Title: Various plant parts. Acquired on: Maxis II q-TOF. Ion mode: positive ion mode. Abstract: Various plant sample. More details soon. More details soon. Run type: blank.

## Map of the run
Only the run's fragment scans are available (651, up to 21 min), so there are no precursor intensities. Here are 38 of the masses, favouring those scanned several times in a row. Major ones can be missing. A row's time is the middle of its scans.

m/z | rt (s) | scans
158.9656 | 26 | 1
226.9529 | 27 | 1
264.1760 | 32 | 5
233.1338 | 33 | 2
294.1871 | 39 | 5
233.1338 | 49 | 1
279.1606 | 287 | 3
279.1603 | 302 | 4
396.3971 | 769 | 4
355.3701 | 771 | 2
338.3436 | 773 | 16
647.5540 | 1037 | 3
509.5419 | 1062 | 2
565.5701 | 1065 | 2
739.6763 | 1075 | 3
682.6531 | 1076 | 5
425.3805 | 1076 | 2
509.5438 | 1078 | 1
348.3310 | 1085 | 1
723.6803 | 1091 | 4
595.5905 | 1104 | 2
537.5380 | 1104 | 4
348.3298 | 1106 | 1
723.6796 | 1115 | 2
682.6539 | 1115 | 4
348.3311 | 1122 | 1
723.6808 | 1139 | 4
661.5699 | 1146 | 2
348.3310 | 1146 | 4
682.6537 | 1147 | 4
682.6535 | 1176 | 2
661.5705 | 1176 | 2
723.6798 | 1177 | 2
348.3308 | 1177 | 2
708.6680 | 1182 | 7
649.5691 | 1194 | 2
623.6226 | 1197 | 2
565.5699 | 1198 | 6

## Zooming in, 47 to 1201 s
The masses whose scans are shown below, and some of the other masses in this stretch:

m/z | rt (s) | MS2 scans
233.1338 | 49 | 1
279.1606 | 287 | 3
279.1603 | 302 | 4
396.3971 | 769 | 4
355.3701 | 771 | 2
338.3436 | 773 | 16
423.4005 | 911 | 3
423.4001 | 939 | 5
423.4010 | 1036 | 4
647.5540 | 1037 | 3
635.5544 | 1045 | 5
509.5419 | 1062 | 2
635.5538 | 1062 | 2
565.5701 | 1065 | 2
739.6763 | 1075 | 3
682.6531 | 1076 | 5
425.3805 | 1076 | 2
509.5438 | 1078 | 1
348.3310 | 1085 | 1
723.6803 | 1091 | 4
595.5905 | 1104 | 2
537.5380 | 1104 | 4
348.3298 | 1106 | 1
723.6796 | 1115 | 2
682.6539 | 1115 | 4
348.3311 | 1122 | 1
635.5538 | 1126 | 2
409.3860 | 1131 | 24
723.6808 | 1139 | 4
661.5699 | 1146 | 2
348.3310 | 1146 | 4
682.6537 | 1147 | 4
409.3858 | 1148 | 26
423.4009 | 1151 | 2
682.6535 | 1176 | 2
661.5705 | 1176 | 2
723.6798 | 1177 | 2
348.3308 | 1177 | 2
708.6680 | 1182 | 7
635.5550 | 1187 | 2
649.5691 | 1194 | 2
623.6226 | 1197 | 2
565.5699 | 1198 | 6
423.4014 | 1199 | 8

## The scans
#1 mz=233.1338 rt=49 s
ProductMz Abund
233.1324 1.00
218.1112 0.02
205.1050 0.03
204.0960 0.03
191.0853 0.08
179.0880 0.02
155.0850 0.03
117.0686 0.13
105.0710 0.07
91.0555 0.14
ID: Ion formula probably C18H17+. This scan alone may not settle the call.
Peak formulas, by exact mass:
- 91.0555: C7H7+
- 105.0710: C8H9+
- 117.0686: C9H9+
- 155.0850: C12H11+
- 191.0853: C15H11+
- 233.1324: C18H17+ precursor

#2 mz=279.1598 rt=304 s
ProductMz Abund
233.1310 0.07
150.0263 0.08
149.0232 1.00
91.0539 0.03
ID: [M+H]+ of C16H22O4; a weak lead is Dibutyl phthalate, CCCCOC(=O)c1ccccc1C(=O)OCCCC or something close to it. Likely class: Benzene and substituted derivatives.
Peak formulas, by exact mass:
- 149.0232: C8H5O3+

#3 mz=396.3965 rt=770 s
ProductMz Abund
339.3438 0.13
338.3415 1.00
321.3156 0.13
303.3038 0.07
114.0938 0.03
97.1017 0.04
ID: Ion formula probably C24H50N3O+. Another ion of the same compound would help confirm this.
Peak formulas, by exact mass:
- 303.3038: C22H39+
- 321.3156: C22H41O+
- 338.3415: C22H44NO+

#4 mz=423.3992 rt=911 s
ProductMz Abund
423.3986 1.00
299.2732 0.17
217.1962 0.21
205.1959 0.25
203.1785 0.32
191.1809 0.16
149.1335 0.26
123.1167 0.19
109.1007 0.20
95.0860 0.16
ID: Ion formula probably C31H51+.
Peak formulas, by exact mass:
- 95.0860: C7H11+
- 109.1007: C8H13+
- 205.1959: C15H25+
- 217.1962: C16H25+
- 299.2732: C22H35+
- 423.3986: C31H51+ precursor

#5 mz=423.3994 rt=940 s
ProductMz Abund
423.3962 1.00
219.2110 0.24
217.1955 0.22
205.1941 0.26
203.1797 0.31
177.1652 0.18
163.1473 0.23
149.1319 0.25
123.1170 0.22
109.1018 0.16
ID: Ion formula probably C31H51+.
Peak formulas, by exact mass:
- 109.1018: C8H13+
- 205.1941: C15H25+
- 217.1955: C16H25+
- 423.3962: C31H51+ precursor

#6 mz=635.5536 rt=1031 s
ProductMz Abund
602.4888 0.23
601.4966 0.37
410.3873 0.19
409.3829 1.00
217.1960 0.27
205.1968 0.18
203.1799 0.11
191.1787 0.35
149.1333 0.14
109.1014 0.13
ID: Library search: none. No confident formula. By mass alone: 109.1014 C8H13+.

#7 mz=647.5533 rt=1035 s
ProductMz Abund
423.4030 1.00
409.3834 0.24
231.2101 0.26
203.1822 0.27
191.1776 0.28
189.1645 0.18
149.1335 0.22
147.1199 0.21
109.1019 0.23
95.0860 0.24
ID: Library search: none. No confident formula. By mass alone: 109.1019 C8H13+, 95.0860 C7H11+.

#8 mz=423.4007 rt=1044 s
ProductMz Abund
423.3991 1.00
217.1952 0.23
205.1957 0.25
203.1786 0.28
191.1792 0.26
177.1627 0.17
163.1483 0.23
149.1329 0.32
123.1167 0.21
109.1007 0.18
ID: Ion formula probably C31H51+.
Peak formulas, by exact mass:
- 109.1007: C8H13+
- 205.1957: C15H25+
- 217.1952: C16H25+
- 423.3991: C31H51+ precursor

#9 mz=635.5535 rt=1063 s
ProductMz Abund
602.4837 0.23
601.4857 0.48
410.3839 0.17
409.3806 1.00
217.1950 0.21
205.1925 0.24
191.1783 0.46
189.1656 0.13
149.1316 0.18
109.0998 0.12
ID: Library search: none. No confident formula.

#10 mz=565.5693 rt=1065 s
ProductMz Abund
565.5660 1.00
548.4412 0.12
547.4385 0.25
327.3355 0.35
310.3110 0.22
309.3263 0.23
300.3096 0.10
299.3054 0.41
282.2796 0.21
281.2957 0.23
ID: [M+H]+ of C36H72N2O2; a weak lead is N-[2-(hexadecanoylamino)ethyl]octadecanamide, CCCCCCCCCCCCCCCCCC(=O)NCCNC(=O)CCCCCCCCCCCCCCC or something close to it.
Peak formulas, by exact mass:
- 281.2957: C18H37N2+
- 282.2796: C18H36NO+
- 299.3054: C18H39N2O+
- 309.3263: C20H41N2+
- 310.3110: C20H40NO+
- 327.3355: C20H43N2O+
- 565.5660: C36H73N2O2+ precursor

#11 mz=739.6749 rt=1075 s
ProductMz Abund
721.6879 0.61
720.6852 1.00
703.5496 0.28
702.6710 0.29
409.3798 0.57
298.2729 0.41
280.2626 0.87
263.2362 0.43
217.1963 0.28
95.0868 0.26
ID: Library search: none. No confident formula. By mass alone: 95.0868 C7H11+.

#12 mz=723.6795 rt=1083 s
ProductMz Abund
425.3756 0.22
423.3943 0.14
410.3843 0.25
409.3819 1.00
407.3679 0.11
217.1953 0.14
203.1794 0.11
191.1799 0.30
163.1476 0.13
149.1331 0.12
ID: Ion formula probably C48H87N2O2+. Another ion of the same compound would help confirm this.
Peak formulas, by exact mass:
- 217.1953: C16H25+
- 407.3679: C30H47+
- 425.3756: C30H49O+

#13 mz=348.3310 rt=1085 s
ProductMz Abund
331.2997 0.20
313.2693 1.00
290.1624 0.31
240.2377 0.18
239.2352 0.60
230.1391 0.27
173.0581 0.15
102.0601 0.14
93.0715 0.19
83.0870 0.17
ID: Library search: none. No confident formula. By mass alone: 93.0715 C7H9+, 83.0870 C6H11+.

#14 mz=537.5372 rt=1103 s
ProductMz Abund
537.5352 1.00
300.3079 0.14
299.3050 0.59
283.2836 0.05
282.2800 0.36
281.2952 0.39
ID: [M+H]+ of C34H68N2O2; a weak lead is N-[2-(hexadecanoylamino)ethyl]hexadecanamide, CCCCCCCCCCCCCCCC(=O)NCCNC(=O)CCCCCCCCCCCCCCC or something close to it. Likely class: Fatty Acyls.
Peak formulas, by exact mass:
- 281.2952: C18H37N2+
- 282.2800: C18H36NO+
- 299.3050: C18H39N2O+
- 537.5352: C34H69N2O2+ precursor

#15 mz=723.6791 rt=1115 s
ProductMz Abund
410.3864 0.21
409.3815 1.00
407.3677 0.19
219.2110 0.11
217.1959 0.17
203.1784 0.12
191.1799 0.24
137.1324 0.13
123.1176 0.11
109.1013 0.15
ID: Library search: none. Formula candidates: C48H87N2O2+, score 0.15.

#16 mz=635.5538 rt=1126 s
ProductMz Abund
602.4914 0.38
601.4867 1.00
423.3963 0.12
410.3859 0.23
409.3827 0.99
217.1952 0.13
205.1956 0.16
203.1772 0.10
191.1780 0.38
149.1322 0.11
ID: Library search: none. No confident formula.

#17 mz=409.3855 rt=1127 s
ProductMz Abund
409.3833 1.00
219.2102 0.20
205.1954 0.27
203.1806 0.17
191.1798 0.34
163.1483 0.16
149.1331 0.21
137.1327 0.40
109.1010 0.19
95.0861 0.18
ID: Ion formula probably C30H49+. This scan alone may not settle the call.
Peak formulas, by exact mass:
- 95.0861: C7H11+
- 109.1010: C8H13+
- 205.1954: C15H25+
- 409.3833: C30H49+ precursor

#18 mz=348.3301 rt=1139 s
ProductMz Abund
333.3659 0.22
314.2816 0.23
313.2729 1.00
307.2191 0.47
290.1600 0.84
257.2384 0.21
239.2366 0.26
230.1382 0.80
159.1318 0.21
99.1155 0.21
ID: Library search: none. No confident formula. By mass alone: 99.1155 C7H15+.

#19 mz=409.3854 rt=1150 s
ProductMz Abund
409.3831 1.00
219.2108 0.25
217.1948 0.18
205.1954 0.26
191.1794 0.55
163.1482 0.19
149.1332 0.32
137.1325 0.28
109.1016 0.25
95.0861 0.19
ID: Ion formula probably C30H49+. This scan alone may not settle the call.
Peak formulas, by exact mass:
- 95.0861: C7H11+
- 109.1016: C8H13+
- 205.1954: C15H25+
- 217.1948: C16H25+
- 409.3831: C30H49+ precursor

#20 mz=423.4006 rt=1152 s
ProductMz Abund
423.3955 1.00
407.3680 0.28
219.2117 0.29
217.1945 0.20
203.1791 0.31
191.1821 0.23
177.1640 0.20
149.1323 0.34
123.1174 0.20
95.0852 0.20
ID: Ion formula probably C31H51+.
Peak formulas, by exact mass:
- 95.0852: C7H11+
- 217.1945: C16H25+
- 407.3680: C30H47+
- 423.3955: C31H51+ precursor

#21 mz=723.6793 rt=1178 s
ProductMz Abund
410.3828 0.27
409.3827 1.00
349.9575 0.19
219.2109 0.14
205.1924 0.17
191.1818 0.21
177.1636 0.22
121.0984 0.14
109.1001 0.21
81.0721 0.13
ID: Ion formula probably C48H87N2O2+. Another ion of the same compound would help confirm this.
Peak formulas, by exact mass:
- 109.1001: C8H13+

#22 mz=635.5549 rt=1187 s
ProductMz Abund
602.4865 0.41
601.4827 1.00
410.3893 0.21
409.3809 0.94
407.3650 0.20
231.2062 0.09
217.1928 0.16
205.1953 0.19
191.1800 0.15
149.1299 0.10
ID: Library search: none. No confident formula.

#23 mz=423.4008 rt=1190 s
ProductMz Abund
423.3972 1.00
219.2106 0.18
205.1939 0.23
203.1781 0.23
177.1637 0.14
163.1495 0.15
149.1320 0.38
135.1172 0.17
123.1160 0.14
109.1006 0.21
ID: Ion formula probably C31H51+.
Peak formulas, by exact mass:
- 109.1006: C8H13+
- 205.1939: C15H25+
- 423.3972: C31H51+ precursor

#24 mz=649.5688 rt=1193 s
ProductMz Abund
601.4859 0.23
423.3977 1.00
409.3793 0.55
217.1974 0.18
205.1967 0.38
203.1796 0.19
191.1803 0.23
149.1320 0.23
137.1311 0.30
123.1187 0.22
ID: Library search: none. No confident formula.

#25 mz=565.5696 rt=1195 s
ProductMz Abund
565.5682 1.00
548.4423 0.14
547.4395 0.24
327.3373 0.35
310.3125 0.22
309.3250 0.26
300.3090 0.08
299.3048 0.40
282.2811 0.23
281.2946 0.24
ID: [M+H]+ of C36H72N2O2; a weak lead is N-[2-(hexadecanoylamino)ethyl]octadecanamide, CCCCCCCCCCCCCCCCCC(=O)NCCNC(=O)CCCCCCCCCCCCCCC or something close to it.
Peak formulas, by exact mass:
- 281.2946: C18H37N2+
- 282.2811: C18H36NO+
- 299.3048: C18H39N2O+
- 309.3250: C20H41N2+
- 310.3125: C20H40NO+
- 327.3373: C20H43N2O+
- 565.5682: C36H73N2O2+ precursor

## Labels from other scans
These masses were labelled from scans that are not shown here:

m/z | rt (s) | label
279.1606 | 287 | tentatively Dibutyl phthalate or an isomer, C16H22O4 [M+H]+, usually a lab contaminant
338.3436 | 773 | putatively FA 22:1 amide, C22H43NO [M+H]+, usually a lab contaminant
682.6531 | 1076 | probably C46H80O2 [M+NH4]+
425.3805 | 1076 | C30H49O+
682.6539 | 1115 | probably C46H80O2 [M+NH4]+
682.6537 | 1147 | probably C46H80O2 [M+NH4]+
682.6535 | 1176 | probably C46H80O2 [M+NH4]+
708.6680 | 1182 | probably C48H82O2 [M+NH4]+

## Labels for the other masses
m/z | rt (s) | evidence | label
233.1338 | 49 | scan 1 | tentatively C18H17+
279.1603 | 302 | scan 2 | tentatively Dibutyl phthalate or an isomer, C16H22O4 [M+H]+, usually a lab contaminant
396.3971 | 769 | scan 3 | tentatively C24H50N3O+
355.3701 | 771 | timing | probably [M+NH4]+ of the molecule that gives 338.3436 (putatively FA 22:1 amide), usually a lab contaminant
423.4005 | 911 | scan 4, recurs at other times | tentatively C31H51+ (perhaps background, or a peak's tail)
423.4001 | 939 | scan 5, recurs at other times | tentatively C31H51+ (perhaps background, or a peak's tail)
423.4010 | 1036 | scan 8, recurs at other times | tentatively C31H51+ (perhaps background, or a peak's tail)
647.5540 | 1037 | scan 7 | unknown
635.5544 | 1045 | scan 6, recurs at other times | unknown (perhaps background, or a peak's tail)
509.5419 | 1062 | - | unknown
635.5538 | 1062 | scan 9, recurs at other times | unknown (perhaps background, or a peak's tail)
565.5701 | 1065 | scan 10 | tentatively N-[2-(hexadecanoylamino)ethyl]octadecanamide or an isomer, C36H72N2O2 [M+H]+, usually a lab contaminant
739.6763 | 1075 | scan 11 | unknown
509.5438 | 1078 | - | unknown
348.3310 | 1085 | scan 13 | unknown
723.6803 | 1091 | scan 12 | tentatively C48H87N2O2+
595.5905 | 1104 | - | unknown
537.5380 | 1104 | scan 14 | tentatively N-[2-(hexadecanoylamino)ethyl]hexadecanamide or an isomer, C34H68N2O2 [M+H]+, usually a lab contaminant
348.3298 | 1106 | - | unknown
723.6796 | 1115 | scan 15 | unknown
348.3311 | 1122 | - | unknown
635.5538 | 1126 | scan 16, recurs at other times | unknown (perhaps background, or a peak's tail)
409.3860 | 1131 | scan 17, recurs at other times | tentatively C30H49+ (perhaps background, or a peak's tail)
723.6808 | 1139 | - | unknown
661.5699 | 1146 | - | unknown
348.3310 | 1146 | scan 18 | unknown
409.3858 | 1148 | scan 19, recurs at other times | tentatively C30H49+ (perhaps background, or a peak's tail)
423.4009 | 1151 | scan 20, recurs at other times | tentatively C31H51+ (perhaps background, or a peak's tail)
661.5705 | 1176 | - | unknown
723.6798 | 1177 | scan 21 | tentatively C48H87N2O2+
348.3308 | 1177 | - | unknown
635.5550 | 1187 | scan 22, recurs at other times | unknown (perhaps background, or a peak's tail)
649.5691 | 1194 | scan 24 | unknown
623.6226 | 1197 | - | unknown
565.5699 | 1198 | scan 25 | tentatively N-[2-(hexadecanoylamino)ethyl]octadecanamide or an isomer, C36H72N2O2 [M+H]+, usually a lab contaminant
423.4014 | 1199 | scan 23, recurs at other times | tentatively C31H51+ (perhaps background, or a peak's tail)

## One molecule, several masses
- At 773 s, 2 masses probably come from one molecule, putatively FA 22:1 amide (C22H43NO), usually a lab contaminant: 338.3436 [M+H]+ and 355.3701 [M+NH4]+.